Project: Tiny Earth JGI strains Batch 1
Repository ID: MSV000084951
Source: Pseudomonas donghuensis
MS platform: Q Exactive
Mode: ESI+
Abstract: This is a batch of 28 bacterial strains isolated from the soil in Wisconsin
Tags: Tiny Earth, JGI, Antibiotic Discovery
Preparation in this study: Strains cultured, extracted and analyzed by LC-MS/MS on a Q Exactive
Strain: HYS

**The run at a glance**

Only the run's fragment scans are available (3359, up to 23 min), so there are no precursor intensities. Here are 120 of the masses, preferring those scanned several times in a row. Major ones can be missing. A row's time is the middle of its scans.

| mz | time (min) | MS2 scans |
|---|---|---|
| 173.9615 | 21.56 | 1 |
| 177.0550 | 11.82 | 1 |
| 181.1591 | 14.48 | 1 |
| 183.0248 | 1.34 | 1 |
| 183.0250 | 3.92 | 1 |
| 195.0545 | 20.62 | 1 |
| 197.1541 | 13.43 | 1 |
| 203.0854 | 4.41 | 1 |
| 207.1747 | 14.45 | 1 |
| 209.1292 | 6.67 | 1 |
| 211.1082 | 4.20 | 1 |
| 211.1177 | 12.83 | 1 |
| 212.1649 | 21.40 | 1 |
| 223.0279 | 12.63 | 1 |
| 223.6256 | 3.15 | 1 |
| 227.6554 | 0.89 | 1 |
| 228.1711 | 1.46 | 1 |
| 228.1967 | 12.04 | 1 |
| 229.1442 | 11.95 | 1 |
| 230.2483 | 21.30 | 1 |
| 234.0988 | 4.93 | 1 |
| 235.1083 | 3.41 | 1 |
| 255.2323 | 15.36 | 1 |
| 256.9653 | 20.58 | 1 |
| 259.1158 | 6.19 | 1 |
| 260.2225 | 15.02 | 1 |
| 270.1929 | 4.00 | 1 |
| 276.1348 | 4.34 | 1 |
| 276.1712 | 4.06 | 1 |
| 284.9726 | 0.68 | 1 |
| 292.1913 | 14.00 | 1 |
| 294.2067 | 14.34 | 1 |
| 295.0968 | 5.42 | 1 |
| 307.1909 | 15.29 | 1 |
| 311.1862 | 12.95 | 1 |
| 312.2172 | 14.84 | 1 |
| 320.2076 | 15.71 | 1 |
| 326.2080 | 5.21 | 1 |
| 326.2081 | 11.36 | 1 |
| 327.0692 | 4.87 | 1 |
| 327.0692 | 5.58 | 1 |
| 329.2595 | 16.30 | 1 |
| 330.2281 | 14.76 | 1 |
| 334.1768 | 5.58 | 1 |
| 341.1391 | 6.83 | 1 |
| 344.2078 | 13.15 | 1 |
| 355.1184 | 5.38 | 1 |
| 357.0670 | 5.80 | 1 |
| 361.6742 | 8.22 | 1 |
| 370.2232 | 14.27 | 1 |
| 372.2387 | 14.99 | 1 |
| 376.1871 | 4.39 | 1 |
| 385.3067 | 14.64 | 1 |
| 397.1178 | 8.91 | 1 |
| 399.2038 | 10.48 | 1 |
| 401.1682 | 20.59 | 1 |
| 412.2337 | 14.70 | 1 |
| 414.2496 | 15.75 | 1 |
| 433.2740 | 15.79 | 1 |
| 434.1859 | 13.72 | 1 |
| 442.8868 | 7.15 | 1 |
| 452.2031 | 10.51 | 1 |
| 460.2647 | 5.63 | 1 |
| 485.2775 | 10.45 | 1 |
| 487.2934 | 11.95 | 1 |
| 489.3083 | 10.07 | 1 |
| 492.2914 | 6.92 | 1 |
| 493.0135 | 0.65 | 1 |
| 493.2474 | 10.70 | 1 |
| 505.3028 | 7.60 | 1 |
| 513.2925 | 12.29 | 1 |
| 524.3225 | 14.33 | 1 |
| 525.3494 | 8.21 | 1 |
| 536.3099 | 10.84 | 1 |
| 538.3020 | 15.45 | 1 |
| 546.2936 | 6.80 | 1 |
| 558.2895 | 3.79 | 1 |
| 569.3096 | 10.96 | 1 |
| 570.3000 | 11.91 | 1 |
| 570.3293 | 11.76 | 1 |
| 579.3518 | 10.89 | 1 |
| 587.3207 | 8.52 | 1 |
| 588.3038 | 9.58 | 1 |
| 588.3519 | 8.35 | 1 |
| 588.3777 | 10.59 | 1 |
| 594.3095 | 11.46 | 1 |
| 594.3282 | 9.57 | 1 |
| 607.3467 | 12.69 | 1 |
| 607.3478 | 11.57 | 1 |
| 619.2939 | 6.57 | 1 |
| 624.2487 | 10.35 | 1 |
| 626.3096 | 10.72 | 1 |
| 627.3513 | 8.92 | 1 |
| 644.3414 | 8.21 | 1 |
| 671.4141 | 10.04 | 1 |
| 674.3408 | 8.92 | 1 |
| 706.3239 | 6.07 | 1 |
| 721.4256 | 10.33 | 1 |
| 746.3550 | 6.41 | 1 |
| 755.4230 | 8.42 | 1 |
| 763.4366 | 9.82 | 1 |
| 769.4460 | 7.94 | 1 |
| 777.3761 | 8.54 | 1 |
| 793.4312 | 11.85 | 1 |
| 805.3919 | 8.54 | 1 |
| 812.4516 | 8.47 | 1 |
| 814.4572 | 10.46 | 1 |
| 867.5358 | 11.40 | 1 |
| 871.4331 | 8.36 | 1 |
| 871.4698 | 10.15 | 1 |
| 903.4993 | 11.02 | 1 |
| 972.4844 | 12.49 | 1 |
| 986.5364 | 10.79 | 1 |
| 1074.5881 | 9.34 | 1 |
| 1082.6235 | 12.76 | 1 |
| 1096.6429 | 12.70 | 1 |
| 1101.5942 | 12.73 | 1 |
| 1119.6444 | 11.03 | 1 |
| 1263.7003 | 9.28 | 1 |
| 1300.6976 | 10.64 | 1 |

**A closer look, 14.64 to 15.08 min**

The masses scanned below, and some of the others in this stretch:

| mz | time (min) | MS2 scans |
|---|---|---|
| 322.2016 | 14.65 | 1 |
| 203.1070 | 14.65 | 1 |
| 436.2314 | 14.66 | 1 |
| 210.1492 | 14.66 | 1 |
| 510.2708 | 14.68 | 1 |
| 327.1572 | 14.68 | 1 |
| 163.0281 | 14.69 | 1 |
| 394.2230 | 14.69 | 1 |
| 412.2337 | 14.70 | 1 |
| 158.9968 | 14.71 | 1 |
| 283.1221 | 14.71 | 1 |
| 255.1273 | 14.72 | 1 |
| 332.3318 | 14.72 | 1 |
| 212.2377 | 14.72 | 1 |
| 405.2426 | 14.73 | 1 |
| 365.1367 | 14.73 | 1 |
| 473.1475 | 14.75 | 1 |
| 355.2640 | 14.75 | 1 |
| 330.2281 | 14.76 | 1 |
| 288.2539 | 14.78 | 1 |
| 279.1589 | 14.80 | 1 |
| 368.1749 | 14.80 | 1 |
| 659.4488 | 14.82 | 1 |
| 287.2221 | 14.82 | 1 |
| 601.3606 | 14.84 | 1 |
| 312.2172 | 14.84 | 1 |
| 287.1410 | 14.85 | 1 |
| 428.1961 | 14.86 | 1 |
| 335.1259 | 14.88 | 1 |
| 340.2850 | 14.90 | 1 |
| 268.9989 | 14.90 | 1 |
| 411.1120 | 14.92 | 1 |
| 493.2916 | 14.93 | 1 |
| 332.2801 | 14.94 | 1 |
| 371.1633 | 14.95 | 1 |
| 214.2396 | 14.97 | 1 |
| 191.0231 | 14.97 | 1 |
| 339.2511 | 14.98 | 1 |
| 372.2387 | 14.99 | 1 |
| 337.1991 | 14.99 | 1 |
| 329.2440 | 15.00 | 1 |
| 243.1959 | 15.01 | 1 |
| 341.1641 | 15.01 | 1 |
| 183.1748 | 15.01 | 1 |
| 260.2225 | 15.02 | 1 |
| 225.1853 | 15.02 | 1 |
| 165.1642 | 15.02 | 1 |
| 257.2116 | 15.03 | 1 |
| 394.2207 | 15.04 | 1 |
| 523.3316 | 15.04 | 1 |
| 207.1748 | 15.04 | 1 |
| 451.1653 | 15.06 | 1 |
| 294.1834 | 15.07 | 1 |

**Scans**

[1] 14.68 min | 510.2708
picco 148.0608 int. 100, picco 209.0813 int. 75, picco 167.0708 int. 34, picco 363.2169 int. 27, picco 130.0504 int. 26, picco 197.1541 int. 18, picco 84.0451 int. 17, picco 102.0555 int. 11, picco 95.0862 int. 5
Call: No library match. Tentative formulas, best first: C26H40NO9+, score 0.88. Small ions: 167.0708 C9H11O3+, 148.0608 C5H10NO4+, 130.0504 C5H8NO3+, 102.0555 C4H8NO2+, 84.0451 C4H6NO+. Commonly read as 84.0451 (glutamate or glutamine fragment), though other structures fit.

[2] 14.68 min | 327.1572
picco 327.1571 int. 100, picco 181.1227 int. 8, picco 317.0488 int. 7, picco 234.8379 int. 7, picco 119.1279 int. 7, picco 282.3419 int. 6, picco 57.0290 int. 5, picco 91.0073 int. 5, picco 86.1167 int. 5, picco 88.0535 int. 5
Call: Ion formula C18H24NaO4+; adduct and structure open. This ion alone may not settle the call.

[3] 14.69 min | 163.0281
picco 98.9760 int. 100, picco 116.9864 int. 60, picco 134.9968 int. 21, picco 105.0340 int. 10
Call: Likely inorganic or metal-containing ion. (p = 0.80)

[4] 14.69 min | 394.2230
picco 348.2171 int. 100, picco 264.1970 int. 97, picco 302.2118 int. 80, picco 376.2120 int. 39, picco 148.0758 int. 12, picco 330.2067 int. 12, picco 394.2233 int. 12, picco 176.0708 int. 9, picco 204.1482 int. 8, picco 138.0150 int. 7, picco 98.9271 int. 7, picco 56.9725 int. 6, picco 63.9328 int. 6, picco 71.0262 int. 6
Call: Ion formula C21H32NO6+; adduct and structure open. (p = 1.00) Class: Carboxylic acids and derivatives.

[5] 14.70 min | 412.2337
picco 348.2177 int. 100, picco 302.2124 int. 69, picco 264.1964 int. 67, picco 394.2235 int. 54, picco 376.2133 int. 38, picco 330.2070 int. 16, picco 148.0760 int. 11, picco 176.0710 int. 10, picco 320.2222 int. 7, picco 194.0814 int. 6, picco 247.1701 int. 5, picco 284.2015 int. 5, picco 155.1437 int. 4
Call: Ion formula C21H34NO7+; adduct and structure open. (p = 0.99) Class: Carboxylic acids and derivatives.

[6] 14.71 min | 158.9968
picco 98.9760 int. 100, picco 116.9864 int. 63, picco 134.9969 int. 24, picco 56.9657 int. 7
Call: Likely inorganic or metal-containing ion. (p = 0.80)

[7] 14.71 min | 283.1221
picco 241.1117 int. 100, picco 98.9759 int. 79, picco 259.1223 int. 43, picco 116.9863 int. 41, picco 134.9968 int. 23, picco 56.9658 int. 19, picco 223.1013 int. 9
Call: Probably not a sample metabolite as such: calcium adduct ion, CaC13H23O4+. (p = 0.76)

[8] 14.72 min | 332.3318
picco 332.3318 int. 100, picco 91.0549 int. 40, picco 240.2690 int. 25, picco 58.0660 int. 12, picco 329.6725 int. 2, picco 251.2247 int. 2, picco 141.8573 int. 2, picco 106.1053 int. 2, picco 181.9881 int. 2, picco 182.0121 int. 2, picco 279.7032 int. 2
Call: [M]+ of C23H42N: Benzyl-dimethyl-tetradecylammonium, CCCCCCCCCCCCCC[N+](C)(C)Cc1ccccc1, or an isomer much like it. (p = 0.95) Class: Benzene and substituted derivatives.

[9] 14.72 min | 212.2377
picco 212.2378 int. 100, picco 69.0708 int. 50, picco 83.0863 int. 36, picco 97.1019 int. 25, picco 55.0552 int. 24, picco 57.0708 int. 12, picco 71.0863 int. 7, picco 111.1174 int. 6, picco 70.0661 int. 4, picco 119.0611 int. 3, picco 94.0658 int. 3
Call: Ion formula C14H30N+; adduct and structure open. (p = 1.00)

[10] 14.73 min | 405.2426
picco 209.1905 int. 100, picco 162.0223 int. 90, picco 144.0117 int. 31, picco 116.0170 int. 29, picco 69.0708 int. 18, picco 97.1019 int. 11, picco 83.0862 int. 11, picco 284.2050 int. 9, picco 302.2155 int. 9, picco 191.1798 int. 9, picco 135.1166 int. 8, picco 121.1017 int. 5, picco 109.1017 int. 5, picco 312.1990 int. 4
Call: Best ion formula, uncertain: C19H37N2O5S+. (p = 0.69). Class: Carboxylic acids and derivatives.
Structure candidates for C19H36N2O5S [M+H]+, most likely first:
  CCCCCCCCCCCC(O)CC(=O)NC(CS)C(=O)NCC(=O)O (in silico): 16%
  none of these: 84%

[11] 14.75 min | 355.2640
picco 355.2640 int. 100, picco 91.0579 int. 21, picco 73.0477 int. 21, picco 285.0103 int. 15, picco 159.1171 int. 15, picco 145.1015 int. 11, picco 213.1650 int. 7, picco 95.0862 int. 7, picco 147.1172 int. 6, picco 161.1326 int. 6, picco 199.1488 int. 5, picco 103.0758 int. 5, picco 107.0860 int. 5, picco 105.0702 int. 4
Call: Best ion formula, uncertain: C24H35O2+. (p = 0.68)

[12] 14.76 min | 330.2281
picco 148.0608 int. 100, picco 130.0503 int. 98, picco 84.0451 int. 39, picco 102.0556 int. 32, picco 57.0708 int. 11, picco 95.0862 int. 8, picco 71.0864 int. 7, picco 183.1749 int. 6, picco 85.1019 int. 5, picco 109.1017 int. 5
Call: C17H31NO5, seen as [M+H]+. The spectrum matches glutamate dodecanoic acid, CCCCCCCCCCCC(=O)NC(CCC(=O)O)C(=O)O (MSI level 2). The spectrum does not place double bonds or branches.

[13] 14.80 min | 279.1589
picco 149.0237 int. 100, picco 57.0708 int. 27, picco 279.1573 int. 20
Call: Tentatively Dibutyl phthalate, CCCCOC(=O)c1ccccc1C(=O)OCCCC or a related isomer (C16H22O4, [M+H]+). (p = 0.55) Class: Benzene and substituted derivatives.

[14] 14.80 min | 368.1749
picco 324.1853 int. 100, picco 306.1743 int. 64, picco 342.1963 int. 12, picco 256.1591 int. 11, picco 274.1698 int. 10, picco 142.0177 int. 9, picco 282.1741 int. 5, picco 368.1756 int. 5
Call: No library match. Tentative formulas, best first: C15H30NO7S+, score 0.36; C18H27ClN3O3+, score 0.11. Precursor loses CO2 to 324.1853.

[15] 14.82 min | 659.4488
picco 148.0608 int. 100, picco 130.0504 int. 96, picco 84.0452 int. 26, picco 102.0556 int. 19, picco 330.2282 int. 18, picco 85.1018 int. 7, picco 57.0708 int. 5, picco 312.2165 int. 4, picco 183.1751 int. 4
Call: Appears at about the same time as scan 12, and together they fit one molecule, C17H31NO5, as [M+H]+ there and [2M+H]+ here. [2M+H]+ of C17H31NO5; probably glutamate dodecanoic acid, CCCCCCCCCCCC(=O)NC(CCC(=O)O)C(=O)O or a near isomer. (p = 0.76) Class: Carboxylic acids and derivatives. This ion alone may not settle the call.

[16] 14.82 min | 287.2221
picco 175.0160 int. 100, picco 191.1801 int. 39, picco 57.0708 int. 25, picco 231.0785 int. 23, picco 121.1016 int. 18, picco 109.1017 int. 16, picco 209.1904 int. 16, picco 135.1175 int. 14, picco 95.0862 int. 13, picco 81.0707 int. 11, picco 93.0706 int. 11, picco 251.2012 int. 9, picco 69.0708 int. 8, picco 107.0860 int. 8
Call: Best ion formula, uncertain: C16H31O4+. (p = 0.67)

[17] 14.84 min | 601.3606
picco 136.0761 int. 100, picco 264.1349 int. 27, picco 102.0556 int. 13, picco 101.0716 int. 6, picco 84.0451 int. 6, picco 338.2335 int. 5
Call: Best ion formula, uncertain: C32H49N4O7+. (p = 0.80)

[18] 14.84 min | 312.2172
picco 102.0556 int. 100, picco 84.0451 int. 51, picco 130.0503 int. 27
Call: Comes out with scan 12, and together they fit one molecule, C17H31NO5, as [M+H]+ there and [M+H-H2O]+ here. [M+H-H2O]+ of C17H31NO5; probably glutamate dodecanoic acid, CCCCCCCCCCCC(=O)NC(CCC(=O)O)C(=O)O or a near isomer. (p = 0.79) Class: Carboxylic acids and derivatives.

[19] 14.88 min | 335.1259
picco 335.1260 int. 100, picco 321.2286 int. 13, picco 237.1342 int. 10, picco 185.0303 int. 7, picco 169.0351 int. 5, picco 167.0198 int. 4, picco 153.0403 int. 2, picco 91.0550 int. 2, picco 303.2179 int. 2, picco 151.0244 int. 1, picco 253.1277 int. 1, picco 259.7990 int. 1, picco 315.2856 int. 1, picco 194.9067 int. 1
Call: Ion formula C19H20NaO4+; adduct and structure open. This ion alone may not settle the call.

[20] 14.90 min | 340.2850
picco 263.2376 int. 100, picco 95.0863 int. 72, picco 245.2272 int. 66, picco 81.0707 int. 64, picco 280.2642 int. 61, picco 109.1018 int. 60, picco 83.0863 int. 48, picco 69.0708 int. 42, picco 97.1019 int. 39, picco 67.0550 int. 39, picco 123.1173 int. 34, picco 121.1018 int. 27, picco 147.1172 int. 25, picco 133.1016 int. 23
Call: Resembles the [M+CH3CN+H]+ spectrum of Nephromopsic acid (CCCCCCCCCCCCCC1OC(=O)C(C)C1C(=O)O, m/z 368.2795); the precursor differs by -CO. 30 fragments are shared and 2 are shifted. That gives C18H34O3 ([M+CH3CN+H]+). The link is tentative.

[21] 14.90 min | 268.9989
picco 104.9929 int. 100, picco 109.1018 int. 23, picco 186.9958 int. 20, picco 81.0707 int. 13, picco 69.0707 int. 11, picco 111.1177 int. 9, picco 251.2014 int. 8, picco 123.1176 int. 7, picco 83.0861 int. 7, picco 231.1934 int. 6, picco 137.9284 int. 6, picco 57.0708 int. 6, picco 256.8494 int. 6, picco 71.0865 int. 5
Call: Probably not a sample metabolite as such: salt cluster ion, C6H9O6Na4+. (p = 0.97)

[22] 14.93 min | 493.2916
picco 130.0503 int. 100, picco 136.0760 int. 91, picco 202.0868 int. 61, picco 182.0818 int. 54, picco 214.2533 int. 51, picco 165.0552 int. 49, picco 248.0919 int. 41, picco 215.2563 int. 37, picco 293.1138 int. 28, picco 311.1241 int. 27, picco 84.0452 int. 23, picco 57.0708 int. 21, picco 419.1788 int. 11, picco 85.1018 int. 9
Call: Ion C26H41N2O7+, likely [M+H]+ of C26H40N2O7; structure open. (p = 0.97). Class: Carboxylic acids and derivatives.
Structure candidates for C26H40N2O7 [M+H]+, most likely first:
  CCCCCCCCCCCC(=O)NC(CCC(=O)NC(Cc1ccc(O)cc1)C(=O)O)C(=O)O (in silico): 22%
  none of these: 78%

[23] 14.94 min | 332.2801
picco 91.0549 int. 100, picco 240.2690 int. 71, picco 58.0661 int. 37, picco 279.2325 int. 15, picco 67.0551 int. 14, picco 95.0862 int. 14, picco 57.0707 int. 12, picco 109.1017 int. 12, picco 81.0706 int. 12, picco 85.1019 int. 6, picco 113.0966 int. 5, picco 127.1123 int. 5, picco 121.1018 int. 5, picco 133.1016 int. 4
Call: Ion formula C18H38NO4+; adduct and structure open. (p = 0.97)

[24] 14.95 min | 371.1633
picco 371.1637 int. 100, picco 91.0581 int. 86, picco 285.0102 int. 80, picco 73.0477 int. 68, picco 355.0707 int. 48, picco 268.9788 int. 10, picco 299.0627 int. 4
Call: Likely siloxane background ion. (p = 0.95)

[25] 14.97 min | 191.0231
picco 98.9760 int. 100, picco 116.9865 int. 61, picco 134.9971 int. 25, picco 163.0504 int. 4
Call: Probably not a sample metabolite as such: calcium adduct ion, CaC5H11O5+. (p = 0.88)

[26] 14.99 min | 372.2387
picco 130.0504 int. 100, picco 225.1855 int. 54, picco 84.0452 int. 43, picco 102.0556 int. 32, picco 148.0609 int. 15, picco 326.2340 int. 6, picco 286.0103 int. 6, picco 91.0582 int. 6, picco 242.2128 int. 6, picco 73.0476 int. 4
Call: Ion C19H34NO6+, likely [M+H]+ of C19H33NO6; structure open. (p = 0.99). Class: Carboxylic acids and derivatives.
Structure candidates for C19H33NO6 [M+H]+, most likely first:
  CCCCCCCCCCCC(=O)CC(=O)NC(CCC(=O)O)C(=O)O (in silico): 11%
  CCCCCCCCCCCCC(=O)C(=O)NC(CCC(=O)O)C(=O)O (in silico): 4%
  none of these: 85%

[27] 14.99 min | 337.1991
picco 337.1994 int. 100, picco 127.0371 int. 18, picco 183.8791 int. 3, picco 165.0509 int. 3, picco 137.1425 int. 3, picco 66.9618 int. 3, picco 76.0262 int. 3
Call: Best ion formula, uncertain: C17H30NaO5+. This ion alone may not settle the call. (p = 0.61)

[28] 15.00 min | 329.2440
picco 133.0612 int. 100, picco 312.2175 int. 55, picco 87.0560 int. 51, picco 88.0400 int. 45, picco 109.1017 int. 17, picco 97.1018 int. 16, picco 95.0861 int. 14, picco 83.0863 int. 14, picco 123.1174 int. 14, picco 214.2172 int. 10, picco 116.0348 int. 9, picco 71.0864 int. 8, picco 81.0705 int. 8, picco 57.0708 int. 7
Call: Ion C17H33N2O4+, likely [M+H]+ of C17H32N2O4; structure open. (p = 0.99) Class: Carboxylic acids and derivatives.

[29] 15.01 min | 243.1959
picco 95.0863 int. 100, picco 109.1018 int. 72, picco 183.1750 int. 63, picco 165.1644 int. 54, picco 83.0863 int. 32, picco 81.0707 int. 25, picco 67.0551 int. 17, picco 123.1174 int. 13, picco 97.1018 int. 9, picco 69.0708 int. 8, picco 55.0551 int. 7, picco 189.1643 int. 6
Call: Ion formula C14H27O3+; adduct and structure open. (p = 1.00).
Structure candidates for C14H26O3 [M+H]+, most likely first:
  [(Z)-12-hydroxydodec-9-enyl] acetate, CC(=O)OCCCCCCCCC=CCCO: 15%
  none of these: 85%

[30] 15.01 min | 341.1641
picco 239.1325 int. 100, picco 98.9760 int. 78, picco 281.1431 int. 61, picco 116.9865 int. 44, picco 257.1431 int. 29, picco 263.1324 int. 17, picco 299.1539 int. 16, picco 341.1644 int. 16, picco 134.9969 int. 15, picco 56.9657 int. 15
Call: Probably not a sample metabolite as such: calcium adduct ion, CaC16H29O5+. (p = 0.50)

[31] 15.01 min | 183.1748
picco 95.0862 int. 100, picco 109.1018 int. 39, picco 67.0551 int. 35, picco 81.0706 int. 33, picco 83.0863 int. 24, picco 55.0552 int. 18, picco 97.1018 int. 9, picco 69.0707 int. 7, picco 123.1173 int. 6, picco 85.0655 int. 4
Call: Ion formula C12H23O+; adduct and structure open. (p = 1.00)

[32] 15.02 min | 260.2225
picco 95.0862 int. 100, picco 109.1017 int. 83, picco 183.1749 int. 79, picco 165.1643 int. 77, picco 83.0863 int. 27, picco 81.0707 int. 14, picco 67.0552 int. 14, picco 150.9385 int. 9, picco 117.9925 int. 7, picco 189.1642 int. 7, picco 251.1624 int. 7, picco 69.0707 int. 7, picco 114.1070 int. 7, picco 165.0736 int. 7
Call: Ion C14H30NO3+, likely [M+NH4]+ of C14H26O3; structure open. (p = 0.88)

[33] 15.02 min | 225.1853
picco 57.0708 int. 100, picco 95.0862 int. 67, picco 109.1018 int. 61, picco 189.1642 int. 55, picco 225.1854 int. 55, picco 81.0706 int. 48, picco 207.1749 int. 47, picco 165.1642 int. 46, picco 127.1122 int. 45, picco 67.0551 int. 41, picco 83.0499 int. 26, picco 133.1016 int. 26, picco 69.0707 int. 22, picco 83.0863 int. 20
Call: Ion formula C14H25O2+; adduct and structure open. (p = 1.00)

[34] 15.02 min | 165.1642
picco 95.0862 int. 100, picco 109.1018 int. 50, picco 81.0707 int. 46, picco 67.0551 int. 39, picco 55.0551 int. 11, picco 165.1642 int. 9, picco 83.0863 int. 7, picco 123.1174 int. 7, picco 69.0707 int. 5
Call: Ion formula C12H21+; adduct and structure open. (p = 1.00).
Structure candidates for C12H22O [M+H-H2O]+, most likely first:
  Geosmin, CC1CCCC2(C)CCCCC12O: 6%
  dodeca-3,5-dien-2-ol, CCCCCCC=CC=CC(C)O: 6%
  CCC=CC=CC(O)CCCCC (in silico): 3%
  none of these: 85%

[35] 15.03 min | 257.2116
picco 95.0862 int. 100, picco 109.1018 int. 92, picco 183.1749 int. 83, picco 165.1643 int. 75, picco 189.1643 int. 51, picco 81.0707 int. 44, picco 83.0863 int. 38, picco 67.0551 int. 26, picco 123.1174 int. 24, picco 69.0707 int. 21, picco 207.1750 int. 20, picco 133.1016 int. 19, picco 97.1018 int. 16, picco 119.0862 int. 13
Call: Ion formula C15H29O3+; adduct and structure open. (p = 1.00)

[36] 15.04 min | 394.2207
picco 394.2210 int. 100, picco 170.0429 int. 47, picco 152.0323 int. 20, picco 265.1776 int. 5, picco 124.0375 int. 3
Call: Comes out with scan 26, and together they fit one molecule, C19H33NO6, as [M+H]+ there and [M+Na]+ here. So this ion is probably C19H33NNaO6+.

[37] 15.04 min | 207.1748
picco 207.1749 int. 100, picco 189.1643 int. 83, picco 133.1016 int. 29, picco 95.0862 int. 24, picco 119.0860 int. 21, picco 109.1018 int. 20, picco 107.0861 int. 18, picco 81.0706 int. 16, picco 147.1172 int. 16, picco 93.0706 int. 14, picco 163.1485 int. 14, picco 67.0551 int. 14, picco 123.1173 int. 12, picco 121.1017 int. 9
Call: Ion formula C14H23O+; adduct and structure open. (p = 1.00)

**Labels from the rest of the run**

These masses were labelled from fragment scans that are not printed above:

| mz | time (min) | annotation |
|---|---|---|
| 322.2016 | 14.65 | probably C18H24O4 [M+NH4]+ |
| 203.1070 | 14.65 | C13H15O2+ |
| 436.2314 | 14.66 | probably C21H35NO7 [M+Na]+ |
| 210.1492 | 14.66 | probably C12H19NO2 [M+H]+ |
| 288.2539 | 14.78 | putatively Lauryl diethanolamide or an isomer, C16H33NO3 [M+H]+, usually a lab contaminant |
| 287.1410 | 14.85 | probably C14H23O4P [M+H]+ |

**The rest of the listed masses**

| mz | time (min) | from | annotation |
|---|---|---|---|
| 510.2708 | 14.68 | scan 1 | no label |
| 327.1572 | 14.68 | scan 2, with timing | probably [M+Na]+ of the molecule that gives 322.2016 (C18H24O4) |
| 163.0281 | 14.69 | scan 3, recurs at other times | probably an inorganic or metal-containing ion (perhaps background, or a peak's tail) |
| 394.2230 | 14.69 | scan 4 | C21H32NO6+ |
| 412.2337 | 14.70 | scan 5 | C21H34NO7+ |
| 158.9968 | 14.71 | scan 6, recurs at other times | probably an inorganic or metal-containing ion (perhaps background, or a peak's tail) |
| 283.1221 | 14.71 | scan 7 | probably a calcium adduct ion |
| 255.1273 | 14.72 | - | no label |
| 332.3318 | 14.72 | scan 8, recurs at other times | Benzyl-dimethyl-tetradecylammonium or an isomer, C23H42N [M]+, usually a lab contaminant (perhaps background, or a peak's tail) |
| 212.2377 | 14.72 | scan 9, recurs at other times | C14H30N+ (perhaps background, or a peak's tail) |
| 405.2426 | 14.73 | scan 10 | tentatively C19H37N2O5S+ |
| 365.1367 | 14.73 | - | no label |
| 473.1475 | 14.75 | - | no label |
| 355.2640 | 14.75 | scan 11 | tentatively C24H35O2+ |
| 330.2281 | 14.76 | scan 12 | putatively glutamate dodecanoic acid or an isomer, C17H31NO5 [M+H]+ |
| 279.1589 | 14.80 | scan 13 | tentatively Dibutyl phthalate or an isomer, C16H22O4 [M+H]+, usually a lab contaminant |
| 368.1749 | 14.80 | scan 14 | no label |
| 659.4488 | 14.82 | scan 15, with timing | probably [2M+H]+ of the molecule that gives 330.2281 (putatively glutamate dodecanoic acid or an isomer) |
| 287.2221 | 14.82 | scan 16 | tentatively C16H31O4+ |
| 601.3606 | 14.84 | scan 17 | tentatively C32H49N4O7+ |
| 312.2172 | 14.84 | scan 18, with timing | probably [M+H-H2O]+ of the molecule that gives 330.2281 (putatively glutamate dodecanoic acid or an isomer) |
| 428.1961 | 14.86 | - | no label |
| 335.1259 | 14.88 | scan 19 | probably C19H20NaO4+ |
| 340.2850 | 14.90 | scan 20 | probably C18H34O3 [M+CH3CN+H]+ |
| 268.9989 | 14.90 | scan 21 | probably a salt cluster ion |
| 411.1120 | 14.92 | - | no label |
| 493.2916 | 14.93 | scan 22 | probably C26H40N2O7 [M+H]+ |
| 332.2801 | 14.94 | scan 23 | C18H38NO4+ |
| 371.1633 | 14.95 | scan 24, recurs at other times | probably a siloxane background ion (perhaps background, or a peak's tail) |
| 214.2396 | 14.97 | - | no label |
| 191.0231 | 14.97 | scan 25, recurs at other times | probably a calcium adduct ion (perhaps background, or a peak's tail) |
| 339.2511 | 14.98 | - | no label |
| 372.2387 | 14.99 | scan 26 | probably C19H33NO6 [M+H]+ |
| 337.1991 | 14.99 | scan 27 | tentatively C17H30NaO5+ |
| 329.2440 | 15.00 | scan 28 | probably C17H32N2O4 [M+H]+ |
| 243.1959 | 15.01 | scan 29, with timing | probably [M+H]+ of the molecule that gives 260.2225 (C14H26O3) |
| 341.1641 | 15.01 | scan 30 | probably a calcium adduct ion |
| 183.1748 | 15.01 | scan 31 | C12H23O+ |
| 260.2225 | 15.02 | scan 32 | probably C14H26O3 [M+NH4]+ |
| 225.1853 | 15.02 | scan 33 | C14H25O2+ |
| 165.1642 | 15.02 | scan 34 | C12H21+ |
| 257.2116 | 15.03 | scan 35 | C15H29O3+ |
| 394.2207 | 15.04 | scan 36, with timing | probably [M+Na]+ of the molecule that gives 372.2387 (C19H33NO6) |
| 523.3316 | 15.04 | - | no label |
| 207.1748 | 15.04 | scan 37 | C14H23O+ |
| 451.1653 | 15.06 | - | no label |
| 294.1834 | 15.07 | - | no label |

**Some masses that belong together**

- At 14.65 min, 2 masses probably come from one molecule, C18H24O4: 322.2016 [M+NH4]+ and 327.1572 [M+Na]+.
- At 14.76 min, 3 masses probably come from one molecule, putatively glutamate dodecanoic acid or an isomer (C17H31NO5): 330.2281 [M+H]+, 312.2172 [M+H-H2O]+ and 659.4488 [2M+H]+.
- At 14.99 min, 2 masses probably come from one molecule, C19H33NO6: 372.2387 [M+H]+ and 394.2207 [M+Na]+.
- At 15.02 min, 2 masses probably come from one molecule, C14H26O3: 260.2225 [M+NH4]+ and 243.1959 [M+H]+.